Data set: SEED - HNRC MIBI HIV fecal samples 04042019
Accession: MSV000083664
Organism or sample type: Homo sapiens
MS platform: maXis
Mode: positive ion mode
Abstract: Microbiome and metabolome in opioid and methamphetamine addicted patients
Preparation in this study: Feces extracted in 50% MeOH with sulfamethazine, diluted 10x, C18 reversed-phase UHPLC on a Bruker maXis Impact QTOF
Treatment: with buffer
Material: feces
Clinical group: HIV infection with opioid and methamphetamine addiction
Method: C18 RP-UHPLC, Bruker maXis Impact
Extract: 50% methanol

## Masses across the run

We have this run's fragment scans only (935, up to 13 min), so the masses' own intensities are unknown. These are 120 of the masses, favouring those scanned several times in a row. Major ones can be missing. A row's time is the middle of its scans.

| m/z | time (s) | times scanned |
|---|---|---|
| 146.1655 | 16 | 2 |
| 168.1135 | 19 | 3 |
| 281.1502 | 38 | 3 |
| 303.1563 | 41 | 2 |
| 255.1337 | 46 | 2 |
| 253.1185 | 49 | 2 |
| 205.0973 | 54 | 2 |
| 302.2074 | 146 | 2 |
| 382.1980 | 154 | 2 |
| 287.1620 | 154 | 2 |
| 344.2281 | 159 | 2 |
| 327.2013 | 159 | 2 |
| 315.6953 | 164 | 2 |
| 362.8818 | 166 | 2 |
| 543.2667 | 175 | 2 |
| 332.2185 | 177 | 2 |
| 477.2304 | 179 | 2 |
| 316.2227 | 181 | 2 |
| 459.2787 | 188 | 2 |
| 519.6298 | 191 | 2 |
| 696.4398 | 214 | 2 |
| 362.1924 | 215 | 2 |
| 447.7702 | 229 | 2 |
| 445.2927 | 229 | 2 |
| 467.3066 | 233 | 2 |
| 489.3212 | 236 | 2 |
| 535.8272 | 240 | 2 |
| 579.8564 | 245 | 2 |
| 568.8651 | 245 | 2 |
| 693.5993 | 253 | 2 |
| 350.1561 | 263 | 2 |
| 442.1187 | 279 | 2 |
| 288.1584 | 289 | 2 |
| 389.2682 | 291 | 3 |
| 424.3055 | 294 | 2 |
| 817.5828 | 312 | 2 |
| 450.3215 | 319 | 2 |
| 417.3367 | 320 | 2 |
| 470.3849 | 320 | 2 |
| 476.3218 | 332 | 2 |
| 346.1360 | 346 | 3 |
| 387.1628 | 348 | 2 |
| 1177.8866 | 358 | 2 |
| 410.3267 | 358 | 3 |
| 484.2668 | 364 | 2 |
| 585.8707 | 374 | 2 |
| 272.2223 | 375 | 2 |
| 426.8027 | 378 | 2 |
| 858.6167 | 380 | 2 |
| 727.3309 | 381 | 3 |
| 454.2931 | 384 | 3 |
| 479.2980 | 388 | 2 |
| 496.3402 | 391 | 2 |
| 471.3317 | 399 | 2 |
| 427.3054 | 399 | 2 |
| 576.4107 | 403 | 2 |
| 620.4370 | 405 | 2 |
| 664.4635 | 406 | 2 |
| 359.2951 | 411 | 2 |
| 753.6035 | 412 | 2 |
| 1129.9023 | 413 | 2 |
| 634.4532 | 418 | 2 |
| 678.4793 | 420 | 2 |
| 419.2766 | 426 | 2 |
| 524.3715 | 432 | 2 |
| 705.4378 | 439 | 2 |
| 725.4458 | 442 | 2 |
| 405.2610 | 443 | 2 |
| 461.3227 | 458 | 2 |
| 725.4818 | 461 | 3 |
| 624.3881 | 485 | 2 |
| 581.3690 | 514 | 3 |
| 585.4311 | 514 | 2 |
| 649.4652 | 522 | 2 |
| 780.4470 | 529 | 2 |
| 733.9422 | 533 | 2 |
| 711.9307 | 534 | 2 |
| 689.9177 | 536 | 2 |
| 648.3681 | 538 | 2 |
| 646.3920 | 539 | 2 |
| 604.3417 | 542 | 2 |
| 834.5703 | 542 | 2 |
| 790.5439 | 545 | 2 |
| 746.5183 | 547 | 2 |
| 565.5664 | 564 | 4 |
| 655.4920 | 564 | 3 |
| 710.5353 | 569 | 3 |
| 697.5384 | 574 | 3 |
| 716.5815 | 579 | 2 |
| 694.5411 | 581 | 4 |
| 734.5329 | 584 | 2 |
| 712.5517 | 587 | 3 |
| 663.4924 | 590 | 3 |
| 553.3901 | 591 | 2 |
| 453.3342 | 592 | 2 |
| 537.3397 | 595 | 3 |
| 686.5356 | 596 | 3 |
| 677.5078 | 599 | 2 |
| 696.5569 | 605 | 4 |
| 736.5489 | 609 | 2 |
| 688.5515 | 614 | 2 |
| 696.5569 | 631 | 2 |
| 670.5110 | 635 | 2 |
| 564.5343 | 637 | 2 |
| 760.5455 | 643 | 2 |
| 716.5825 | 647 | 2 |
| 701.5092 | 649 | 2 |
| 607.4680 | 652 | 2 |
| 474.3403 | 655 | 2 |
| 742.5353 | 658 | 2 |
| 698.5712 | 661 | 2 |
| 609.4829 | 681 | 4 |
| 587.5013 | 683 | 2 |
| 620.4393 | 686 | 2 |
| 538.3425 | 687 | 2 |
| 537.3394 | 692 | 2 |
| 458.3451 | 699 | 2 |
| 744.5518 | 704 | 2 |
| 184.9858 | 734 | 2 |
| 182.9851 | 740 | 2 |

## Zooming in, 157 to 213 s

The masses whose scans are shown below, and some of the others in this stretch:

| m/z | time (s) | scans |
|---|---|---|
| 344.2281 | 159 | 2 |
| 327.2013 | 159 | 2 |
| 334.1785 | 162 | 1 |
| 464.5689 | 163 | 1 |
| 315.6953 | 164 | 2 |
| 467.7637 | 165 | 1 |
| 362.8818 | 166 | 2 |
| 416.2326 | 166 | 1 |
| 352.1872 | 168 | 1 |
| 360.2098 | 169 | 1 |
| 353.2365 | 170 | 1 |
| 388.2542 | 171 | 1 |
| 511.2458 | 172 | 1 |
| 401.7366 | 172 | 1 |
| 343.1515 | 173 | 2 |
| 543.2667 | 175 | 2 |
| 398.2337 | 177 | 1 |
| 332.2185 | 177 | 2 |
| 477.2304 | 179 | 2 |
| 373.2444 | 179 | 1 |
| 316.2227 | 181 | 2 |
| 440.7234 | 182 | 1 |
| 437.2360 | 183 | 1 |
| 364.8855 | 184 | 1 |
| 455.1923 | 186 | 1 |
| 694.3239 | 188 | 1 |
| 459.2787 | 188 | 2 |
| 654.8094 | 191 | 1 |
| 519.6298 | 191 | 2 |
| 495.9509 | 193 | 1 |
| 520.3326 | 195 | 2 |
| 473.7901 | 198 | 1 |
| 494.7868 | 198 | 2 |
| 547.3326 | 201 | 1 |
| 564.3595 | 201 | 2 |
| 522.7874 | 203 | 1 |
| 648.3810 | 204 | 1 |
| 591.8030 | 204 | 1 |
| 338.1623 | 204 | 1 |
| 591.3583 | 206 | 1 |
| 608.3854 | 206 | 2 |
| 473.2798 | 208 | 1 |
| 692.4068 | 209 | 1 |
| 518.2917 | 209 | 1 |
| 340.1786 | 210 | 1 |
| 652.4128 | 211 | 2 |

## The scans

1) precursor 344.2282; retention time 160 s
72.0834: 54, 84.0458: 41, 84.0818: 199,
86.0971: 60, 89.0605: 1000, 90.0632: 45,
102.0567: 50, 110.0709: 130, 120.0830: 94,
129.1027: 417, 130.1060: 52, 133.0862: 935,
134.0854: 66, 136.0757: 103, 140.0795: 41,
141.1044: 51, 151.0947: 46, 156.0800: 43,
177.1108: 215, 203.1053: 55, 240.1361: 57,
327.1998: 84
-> [M+NH4]+ of C14H30O8; best candidate, uncertain: heptaethylene glycol, OCCOCCOCCOCCOCCOCCOCCO. This scan alone may not settle the call. Confidence 0.54.
Structure candidates for C14H30O8 [M+NH4]+, most likely first:
- heptaethylene glycol, OCCOCCOCCOCCOCCOCCOCCO, p=54%
- none of these, p=46%
Peak formulas, by exact mass:
- m/z 89.0605 C4H9O2+
- m/z 133.0862 C6H13O3+
- m/z 156.0800 C11H10N+

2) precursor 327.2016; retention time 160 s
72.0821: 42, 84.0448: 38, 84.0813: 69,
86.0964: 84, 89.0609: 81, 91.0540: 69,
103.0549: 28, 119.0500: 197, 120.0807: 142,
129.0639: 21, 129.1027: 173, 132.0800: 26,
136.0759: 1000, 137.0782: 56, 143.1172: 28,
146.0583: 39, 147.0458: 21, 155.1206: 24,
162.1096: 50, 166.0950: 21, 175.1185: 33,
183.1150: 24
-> Appears at about the same time as scan 1, and the two masses fit one molecule, C14H30O8, as [M+NH4]+ there and [M+H]+ here. Without that clue: Fragments with one fitting formula: 136.0759 C8H10NO+, 129.1027 C6H13N2O+, 120.0807 C8H10N+, 91.0540 C7H7+, 86.0964 C5H12N+, 84.0813 C5H10N+. Commonly read as 136.0759 (tyrosine immonium), though other structures fit.

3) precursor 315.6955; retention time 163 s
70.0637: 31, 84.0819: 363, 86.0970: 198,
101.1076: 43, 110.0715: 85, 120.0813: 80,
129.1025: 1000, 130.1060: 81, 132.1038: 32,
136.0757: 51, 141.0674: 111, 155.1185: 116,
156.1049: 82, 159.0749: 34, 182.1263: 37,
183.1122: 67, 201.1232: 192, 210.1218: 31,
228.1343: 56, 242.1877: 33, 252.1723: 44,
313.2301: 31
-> Fragments with one fitting formula: 110.0715 C5H8N3+, 86.0970 C5H12N+. Commonly read as 86.0970 (leucine or isoleucine immonium), though other structures fit.

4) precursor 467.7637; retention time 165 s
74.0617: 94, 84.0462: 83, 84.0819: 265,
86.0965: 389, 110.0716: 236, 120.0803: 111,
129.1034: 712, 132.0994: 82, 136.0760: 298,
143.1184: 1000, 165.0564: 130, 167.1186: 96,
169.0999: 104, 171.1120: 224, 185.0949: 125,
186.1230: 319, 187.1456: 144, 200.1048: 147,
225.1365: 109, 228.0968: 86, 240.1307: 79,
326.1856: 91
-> Fragments with one fitting formula: 167.1186 C9H15N2O+, 143.1184 C7H15N2O+, 136.0760 C8H10NO+, 110.0716 C5H8N3+, 86.0965 C5H12N+. Commonly read as 136.0760 (tyrosine immonium), 110.0716 (histidine immonium), 86.0965 (leucine or isoleucine immonium), though other structures fit.

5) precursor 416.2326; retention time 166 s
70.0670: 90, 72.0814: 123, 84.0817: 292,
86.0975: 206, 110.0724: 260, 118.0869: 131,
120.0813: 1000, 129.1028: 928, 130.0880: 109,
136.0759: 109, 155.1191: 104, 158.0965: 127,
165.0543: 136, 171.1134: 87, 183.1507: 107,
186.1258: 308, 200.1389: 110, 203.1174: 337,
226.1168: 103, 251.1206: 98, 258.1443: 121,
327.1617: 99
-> Fragments with one fitting formula: 171.1134 C8H15N2O2+, 158.0965 C11H12N+, 136.0759 C8H10NO+, 129.1028 C6H13N2O+, 120.0813 C8H10N+, 118.0869 C5H12NO2+, 72.0814 C4H10N+. Commonly read as 120.0813 (phenylalanine immonium), though other structures fit. Ranked ion formulas (unconfirmed): C18H34N5O4S+ 0.14.

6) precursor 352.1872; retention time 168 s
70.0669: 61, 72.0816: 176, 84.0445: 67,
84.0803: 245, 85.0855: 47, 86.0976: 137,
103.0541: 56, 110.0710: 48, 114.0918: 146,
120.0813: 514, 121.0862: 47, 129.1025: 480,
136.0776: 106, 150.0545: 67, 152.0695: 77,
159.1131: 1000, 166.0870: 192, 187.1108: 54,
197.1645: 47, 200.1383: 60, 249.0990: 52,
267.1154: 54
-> [M+H]+ of C17H25N3O5; a weak lead is Val-Ser-Phe, CC(C)C(N)C(=O)NC(CO)C(=O)NC(Cc1ccccc1)C(=O)O or something close to it. Confidence 0.52.
Peak formulas, by exact mass:
- m/z 72.0816 C4H10N+
- m/z 84.0445 C4H6NO+
- m/z 84.0803 C5H10N+
- m/z 103.0541 C8H7+
- m/z 110.0710 C5H8N3+
- m/z 114.0918 C6H12NO+
- m/z 120.0813 C8H10N+
- m/z 129.1025 C6H13N2O+
- m/z 150.0545 C8H8NO2+
- m/z 159.1131 C7H15N2O2+
- m/z 166.0870 C9H12NO2+
- m/z 197.1645 C11H21N2O+

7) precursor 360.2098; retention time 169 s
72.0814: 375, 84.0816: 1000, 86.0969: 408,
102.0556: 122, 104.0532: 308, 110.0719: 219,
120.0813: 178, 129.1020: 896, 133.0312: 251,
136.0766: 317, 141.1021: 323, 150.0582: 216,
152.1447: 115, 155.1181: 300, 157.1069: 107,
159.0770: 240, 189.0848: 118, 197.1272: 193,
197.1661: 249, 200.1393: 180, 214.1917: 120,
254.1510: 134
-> Fragments with one fitting formula: 159.0770 C6H11N2O3+, 155.1181 C8H15N2O+, 141.1021 C7H13N2O+, 129.1020 C6H13N2O+, 120.0813 C8H10N+, 102.0556 C4H8NO2+, 86.0969 C5H12N+, 72.0814 C4H10N+. Commonly read as 120.0813 (phenylalanine immonium), 86.0969 (leucine or isoleucine immonium), though other structures fit.

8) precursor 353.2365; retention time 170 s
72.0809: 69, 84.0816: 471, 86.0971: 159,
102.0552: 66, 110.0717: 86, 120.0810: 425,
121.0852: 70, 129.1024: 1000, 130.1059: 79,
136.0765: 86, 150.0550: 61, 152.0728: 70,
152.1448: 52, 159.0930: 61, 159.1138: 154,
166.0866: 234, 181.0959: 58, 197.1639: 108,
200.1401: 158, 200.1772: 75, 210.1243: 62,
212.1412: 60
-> Fragments with one fitting formula: 129.1024 C6H13N2O+, 120.0810 C8H10N+, 110.0717 C5H8N3+, 102.0552 C4H8NO2+, 86.0971 C5H12N+, 72.0809 C4H10N+. Commonly read as 120.0810 (phenylalanine immonium), 86.0971 (leucine or isoleucine immonium), though other structures fit.

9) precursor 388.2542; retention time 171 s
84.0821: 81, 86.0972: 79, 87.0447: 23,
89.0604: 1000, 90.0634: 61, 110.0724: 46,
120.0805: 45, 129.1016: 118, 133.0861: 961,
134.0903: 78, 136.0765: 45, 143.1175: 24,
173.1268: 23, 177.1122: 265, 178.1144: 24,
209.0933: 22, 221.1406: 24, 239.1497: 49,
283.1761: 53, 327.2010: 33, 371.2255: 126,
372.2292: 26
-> Likely Octaethylene glycol, OCCOCCOCCOCCOCCOCCOCCOCCO (C16H34O9, [M+NH4]+). Confidence 0.86.
Structure candidates for C16H34O9 [M+NH4]+, most likely first:
- Octaethylene glycol, OCCOCCOCCOCCOCCOCCOCCOCCO, p=86%
- none of these, p=14%
Peak formulas, by exact mass:
- m/z 89.0604 C4H9O2+ from *CCOCCO
- m/z 133.0861 C6H13O3+ from *CCOCCOCCO
- m/z 177.1122 C8H17O4+ from *CCOCCOCCOCCO
- m/z 239.1497 C10H23O6+ from *OCCOCCOCCOCCOCCO
- m/z 283.1761 C12H27O7+ from *OCCOCCOCCOCCOCCOCCO

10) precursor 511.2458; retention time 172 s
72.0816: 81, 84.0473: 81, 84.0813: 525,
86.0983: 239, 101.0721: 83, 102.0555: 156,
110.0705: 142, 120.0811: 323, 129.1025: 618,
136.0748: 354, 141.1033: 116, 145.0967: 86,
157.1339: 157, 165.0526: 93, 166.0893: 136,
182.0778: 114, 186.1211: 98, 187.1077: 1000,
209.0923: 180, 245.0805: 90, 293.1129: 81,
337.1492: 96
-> Fragments with one fitting formula: 157.1339 C8H17N2O+, 129.1025 C6H13N2O+, 120.0811 C8H10N+, 102.0555 C4H8NO2+, 84.0813 C5H10N+. Commonly read as 120.0811 (phenylalanine immonium), 84.0813 (lysine or pipecolate immonium), though other structures fit.

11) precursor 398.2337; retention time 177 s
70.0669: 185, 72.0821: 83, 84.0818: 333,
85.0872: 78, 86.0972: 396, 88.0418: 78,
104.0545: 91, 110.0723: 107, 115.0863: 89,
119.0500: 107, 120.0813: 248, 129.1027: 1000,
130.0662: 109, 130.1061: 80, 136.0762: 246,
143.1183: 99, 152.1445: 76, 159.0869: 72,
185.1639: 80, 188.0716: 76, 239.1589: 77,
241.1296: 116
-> Fragments with one fitting formula: 143.1183 C7H15N2O+, 136.0762 C8H10NO+, 129.1027 C6H13N2O+, 120.0813 C8H10N+, 115.0863 C5H11N2O+. Commonly read as 136.0762 (tyrosine immonium), 120.0813 (phenylalanine immonium), though other structures fit.

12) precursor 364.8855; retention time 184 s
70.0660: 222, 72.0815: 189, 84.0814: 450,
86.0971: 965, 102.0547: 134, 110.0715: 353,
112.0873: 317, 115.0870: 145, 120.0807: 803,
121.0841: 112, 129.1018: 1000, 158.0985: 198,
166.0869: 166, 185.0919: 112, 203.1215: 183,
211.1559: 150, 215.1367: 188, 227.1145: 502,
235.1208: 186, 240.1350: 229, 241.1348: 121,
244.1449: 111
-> Fragments with one fitting formula: 120.0807 C8H10N+, 115.0870 C5H11N2O+, 112.0873 C5H10N3+, 110.0715 C5H8N3+, 102.0547 C4H8NO2+, 86.0971 C5H12N+, 84.0814 C5H10N+. Commonly read as 120.0807 (phenylalanine immonium), 110.0715 (histidine immonium), 86.0971 (leucine or isoleucine immonium), though other structures fit.

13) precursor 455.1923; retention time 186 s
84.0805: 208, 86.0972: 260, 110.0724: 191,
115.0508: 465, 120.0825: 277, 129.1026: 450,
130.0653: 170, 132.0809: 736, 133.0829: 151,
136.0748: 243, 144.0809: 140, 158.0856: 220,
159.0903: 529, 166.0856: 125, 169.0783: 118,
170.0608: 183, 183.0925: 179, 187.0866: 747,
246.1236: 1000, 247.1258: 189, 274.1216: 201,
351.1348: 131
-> [M+H]+ of C23H26N4O6; probably NC(CO)C(=O)NC(Cc1c[nH]c2ccccc12)C(=O)NC(Cc1ccc(O)cc1)C(=O)O or a near isomer. Confidence 0.74. Class: Polypeptides.
Peak formulas, by exact mass:
- m/z 84.0805 C5H10N+
- m/z 86.0972 C5H12N+
- m/z 115.0508 C4H7N2O2+
- m/z 129.1026 C6H13N2O+
- m/z 130.0653 C9H8N+
- m/z 132.0809 C9H10N+
- m/z 136.0748 C6H8N4+•
- m/z 144.0809 C10H10N+
- m/z 166.0856 C9H12NO2+
- m/z 170.0608 C11H8NO+
- m/z 183.0925 C12H11N2+
- m/z 187.0866 C11H11N2O+
- m/z 246.1236 C13H16N3O2+
- m/z 274.1216 C17H14N4+•
- m/z 351.1348 C20H19N2O4+

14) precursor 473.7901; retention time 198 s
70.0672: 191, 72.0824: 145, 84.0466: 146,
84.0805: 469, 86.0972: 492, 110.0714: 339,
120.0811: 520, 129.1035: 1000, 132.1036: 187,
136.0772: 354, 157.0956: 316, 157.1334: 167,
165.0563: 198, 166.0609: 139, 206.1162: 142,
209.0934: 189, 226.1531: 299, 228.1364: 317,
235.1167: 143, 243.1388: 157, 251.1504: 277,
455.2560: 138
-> Fragments with one fitting formula: 166.0609 C7H8N3O2+, 157.1334 C8H17N2O+, 120.0811 C8H10N+, 110.0714 C5H8N3+, 84.0805 C5H10N+. Commonly read as 120.0811 (phenylalanine immonium), 110.0714 (histidine immonium), 84.0805 (lysine or pipecolate immonium), though other structures fit.

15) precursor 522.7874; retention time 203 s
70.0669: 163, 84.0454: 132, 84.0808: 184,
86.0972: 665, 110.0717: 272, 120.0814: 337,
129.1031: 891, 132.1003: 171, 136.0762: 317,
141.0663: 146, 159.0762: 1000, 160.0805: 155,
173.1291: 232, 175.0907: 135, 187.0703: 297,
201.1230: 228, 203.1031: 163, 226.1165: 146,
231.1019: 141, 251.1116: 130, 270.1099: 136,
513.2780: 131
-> Fragments with one fitting formula: 173.1291 C8H17N2O2+, 159.0762 C6H11N2O3+, 141.0663 C6H9N2O2+, 136.0762 C8H10NO+, 120.0814 C8H10N+, 110.0717 C5H8N3+, 84.0808 C5H10N+. Commonly read as 136.0762 (tyrosine immonium), 120.0814 (phenylalanine immonium), 110.0717 (histidine immonium), though other structures fit.

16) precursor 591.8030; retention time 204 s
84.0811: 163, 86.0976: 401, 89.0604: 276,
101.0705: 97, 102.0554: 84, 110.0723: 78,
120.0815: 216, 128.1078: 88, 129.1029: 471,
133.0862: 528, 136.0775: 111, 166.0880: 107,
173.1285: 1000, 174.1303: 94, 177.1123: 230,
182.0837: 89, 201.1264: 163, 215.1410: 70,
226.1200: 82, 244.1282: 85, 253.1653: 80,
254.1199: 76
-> Fragments with one fitting formula: 173.1285 C8H17N2O2+, 133.0862 C6H13O3+, 129.1029 C6H13N2O+, 120.0815 C8H10N+, 102.0554 C4H8NO2+, 101.0705 C4H9N2O+, 84.0811 C5H10N+. Commonly read as 133.0862 (polyethylene glycol unit), 120.0815 (phenylalanine immonium), 84.0811 (lysine or pipecolate immonium), though other structures fit.

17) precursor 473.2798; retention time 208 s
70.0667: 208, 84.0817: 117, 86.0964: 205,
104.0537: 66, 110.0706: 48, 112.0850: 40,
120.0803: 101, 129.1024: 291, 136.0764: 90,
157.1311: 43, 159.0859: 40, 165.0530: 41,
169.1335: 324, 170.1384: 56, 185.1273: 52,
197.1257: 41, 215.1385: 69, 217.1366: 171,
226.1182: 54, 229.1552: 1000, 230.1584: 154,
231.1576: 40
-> Fragments with one fitting formula: 169.1335 C9H17N2O+, 136.0764 C8H10NO+, 129.1024 C6H13N2O+, 86.0964 C5H12N+. Commonly read as 86.0964 (leucine or isoleucine immonium), though other structures fit.

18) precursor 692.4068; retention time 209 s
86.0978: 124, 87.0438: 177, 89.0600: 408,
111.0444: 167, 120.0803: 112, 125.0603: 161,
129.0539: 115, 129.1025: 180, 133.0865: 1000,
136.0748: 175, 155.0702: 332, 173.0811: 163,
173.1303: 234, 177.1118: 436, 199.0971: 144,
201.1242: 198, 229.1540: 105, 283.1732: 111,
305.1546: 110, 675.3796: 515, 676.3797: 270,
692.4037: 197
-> Ion C30H62NO16+, likely [M+NH4]+ of C30H58O16; structure open. Confidence 0.87.
Structure candidates for C30H58O16 [M+NH4]+, most likely first:
- OCCOCCOCCOCCOCCOCCOC1COC2C(OCCOCCOCCOCCOCCOCCO)COC12 (in silico), p=8%
- O=C(O)CCCCC(=O)OCCOCCOCCOCCOCCOCCOCCOCCOCCOCCOCCOCCO, p=4%
- O=C(CCCCC(=O)OCCOCCOCCOCCOCCOCCO)OCCOCCOCCOCCOCCOCCO (in silico), p=3%
- none of these, p=85%
Peak formulas, by exact mass:
- m/z 87.0438 C4H7O2+
- m/z 89.0600 C4H9O2+
- m/z 111.0444 C6H7O2+
- m/z 125.0603 C7H9O2+
- m/z 129.0539 C6H9O3+
- m/z 133.0865 C6H13O3+
- m/z 155.0702 C8H11O3+
- m/z 173.0811 C8H13O4+
- m/z 177.1118 C8H17O4+
- m/z 199.0971 C10H15O4+
- m/z 305.1546 C21H21O2+
- m/z 675.3796 C30H59O16+ (NH3 lost)
- m/z 692.4037 C30H62NO16+ (precursor)

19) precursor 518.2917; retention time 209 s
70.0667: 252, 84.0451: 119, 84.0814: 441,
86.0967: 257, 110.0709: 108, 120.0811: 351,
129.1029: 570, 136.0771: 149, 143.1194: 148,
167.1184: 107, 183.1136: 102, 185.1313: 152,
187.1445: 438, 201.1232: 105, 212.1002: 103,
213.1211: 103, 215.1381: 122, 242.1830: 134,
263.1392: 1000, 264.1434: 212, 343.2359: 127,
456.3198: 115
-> Fragments with one fitting formula: 167.1184 C9H15N2O+, 129.1029 C6H13N2O+, 120.0811 C8H10N+, 110.0709 C5H8N3+, 86.0967 C5H12N+, 84.0814 C5H10N+. Commonly read as 120.0811 (phenylalanine immonium), 86.0967 (leucine or isoleucine immonium), 84.0814 (lysine or pipecolate immonium), though other structures fit.

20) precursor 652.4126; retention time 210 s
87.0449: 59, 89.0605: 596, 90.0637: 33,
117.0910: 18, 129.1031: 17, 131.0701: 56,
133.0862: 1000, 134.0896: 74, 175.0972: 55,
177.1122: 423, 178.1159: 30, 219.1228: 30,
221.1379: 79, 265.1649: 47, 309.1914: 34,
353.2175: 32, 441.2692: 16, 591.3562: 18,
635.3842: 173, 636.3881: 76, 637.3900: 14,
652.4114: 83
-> Likely HO-PEG14-OH, OCCOCCOCCOCCOCCOCCOCCOCCOCCOCCOCCOCCOCCOCCO (C28H58O15, [M+NH4]+). Confidence 0.86. Class: Organooxygen compounds.
Structure candidates for C28H58O15 [M+NH4]+, most likely first:
- HO-PEG14-OH, OCCOCCOCCOCCOCCOCCOCCOCCOCCOCCOCCOCCOCCOCCO, p=86%
- none of these, p=14%
Peak formulas, by exact mass:
- m/z 87.0449 C4H7O2+
- m/z 89.0605 C4H9O2+ from *CCOCCO
- m/z 131.0701 C6H11O3+
- m/z 133.0862 C6H13O3+ from *CCOCCOCCO
- m/z 175.0972 C8H15O4+
- m/z 177.1122 C8H17O4+ from *CCOCCOCCOCCO
- m/z 221.1379 C10H21O5+ from *CCOCCOCCOCCOCCO
- m/z 265.1649 C12H25O6+ from *CCOCCOCCOCCOCCOCCO
- m/z 635.3842 C28H59O15+ (NH3 lost)
- m/z 652.4114 C28H62NO15+ (precursor)

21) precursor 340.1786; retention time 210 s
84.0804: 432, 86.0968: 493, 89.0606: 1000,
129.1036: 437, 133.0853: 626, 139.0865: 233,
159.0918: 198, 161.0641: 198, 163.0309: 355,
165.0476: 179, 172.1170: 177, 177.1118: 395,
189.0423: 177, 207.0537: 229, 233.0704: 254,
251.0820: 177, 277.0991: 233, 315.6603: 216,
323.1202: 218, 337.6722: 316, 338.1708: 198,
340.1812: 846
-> Fragments with one fitting formula: 159.0918 C10H11N2+, 139.0865 C7H11N2O+, 86.0968 C5H12N+, 84.0804 C5H10N+. Commonly read as 159.0918 (tryptophan immonium), 86.0968 (leucine or isoleucine immonium), 84.0804 (lysine or pipecolate immonium), though other structures fit.

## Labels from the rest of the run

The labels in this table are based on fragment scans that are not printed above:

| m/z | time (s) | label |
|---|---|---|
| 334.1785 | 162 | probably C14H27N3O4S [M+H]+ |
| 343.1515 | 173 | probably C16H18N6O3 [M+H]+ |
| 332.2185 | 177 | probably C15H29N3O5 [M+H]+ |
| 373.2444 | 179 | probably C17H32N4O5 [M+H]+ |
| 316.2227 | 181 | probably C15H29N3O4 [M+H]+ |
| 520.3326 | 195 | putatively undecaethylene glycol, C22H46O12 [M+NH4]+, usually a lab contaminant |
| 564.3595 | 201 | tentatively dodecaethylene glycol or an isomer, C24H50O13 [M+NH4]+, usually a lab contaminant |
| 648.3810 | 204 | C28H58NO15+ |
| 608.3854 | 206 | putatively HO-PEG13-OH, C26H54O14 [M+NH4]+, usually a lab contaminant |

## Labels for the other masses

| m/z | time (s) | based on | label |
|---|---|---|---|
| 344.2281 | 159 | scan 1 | tentatively heptaethylene glycol, C14H30O8 [M+NH4]+, usually a lab contaminant |
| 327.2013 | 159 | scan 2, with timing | probably [M+H]+ of the molecule that gives 344.2281 (tentatively heptaethylene glycol), usually a lab contaminant |
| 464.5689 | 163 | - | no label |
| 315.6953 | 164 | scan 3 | no label |
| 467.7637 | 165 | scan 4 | no label |
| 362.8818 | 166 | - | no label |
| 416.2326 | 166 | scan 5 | no label |
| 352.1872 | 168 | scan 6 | tentatively Val-Ser-Phe or an isomer, C17H25N3O5 [M+H]+ |
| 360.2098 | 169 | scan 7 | no label |
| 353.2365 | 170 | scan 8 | no label |
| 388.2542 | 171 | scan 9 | likely Octaethylene glycol, C16H34O9 [M+NH4]+, usually a lab contaminant |
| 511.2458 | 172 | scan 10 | no label |
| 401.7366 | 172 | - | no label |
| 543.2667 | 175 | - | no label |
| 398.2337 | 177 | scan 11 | no label |
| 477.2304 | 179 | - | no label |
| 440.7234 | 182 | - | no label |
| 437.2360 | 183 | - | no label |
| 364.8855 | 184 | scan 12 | no label |
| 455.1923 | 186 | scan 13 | likely NC(CO)C(=O)NC(Cc1c[nH]c2ccccc12)C(=O)NC(Cc1ccc(O)cc1)C(=O)O or an isomer, C23H26N4O6 [M+H]+ |
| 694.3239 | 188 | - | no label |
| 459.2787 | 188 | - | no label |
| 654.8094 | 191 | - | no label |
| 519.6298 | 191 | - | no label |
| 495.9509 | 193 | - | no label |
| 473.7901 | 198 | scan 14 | no label |
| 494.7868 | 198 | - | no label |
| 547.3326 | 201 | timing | probably [M+H]+ of the molecule that gives 564.3595 (tentatively dodecaethylene glycol or an isomer), usually a lab contaminant |
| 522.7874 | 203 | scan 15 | no label |
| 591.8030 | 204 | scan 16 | no label |
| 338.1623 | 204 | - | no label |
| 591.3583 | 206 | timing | probably [M+H]+ of the molecule that gives 608.3854 (putatively HO-PEG13-OH), usually a lab contaminant |
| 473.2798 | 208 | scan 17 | no label |
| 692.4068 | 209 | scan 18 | probably C30H58O16 [M+NH4]+ |
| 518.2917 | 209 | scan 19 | no label |
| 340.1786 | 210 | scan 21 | no label |
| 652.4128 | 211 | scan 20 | likely HO-PEG14-OH, C28H58O15 [M+NH4]+, usually a lab contaminant |

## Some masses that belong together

- At 159 s, 2 masses probably come from one molecule, tentatively heptaethylene glycol (C14H30O8), usually a lab contaminant: 344.2281 [M+NH4]+ and 327.2013 [M+H]+.
- At 201 s, 2 masses probably come from one molecule, tentatively dodecaethylene glycol or an isomer (C24H50O13), usually a lab contaminant: 564.3595 [M+NH4]+ and 547.3326 [M+H]+.
- At 206 s, 2 masses probably come from one molecule, putatively HO-PEG13-OH (C26H54O14), usually a lab contaminant: 608.3854 [M+NH4]+ and 591.3583 [M+H]+.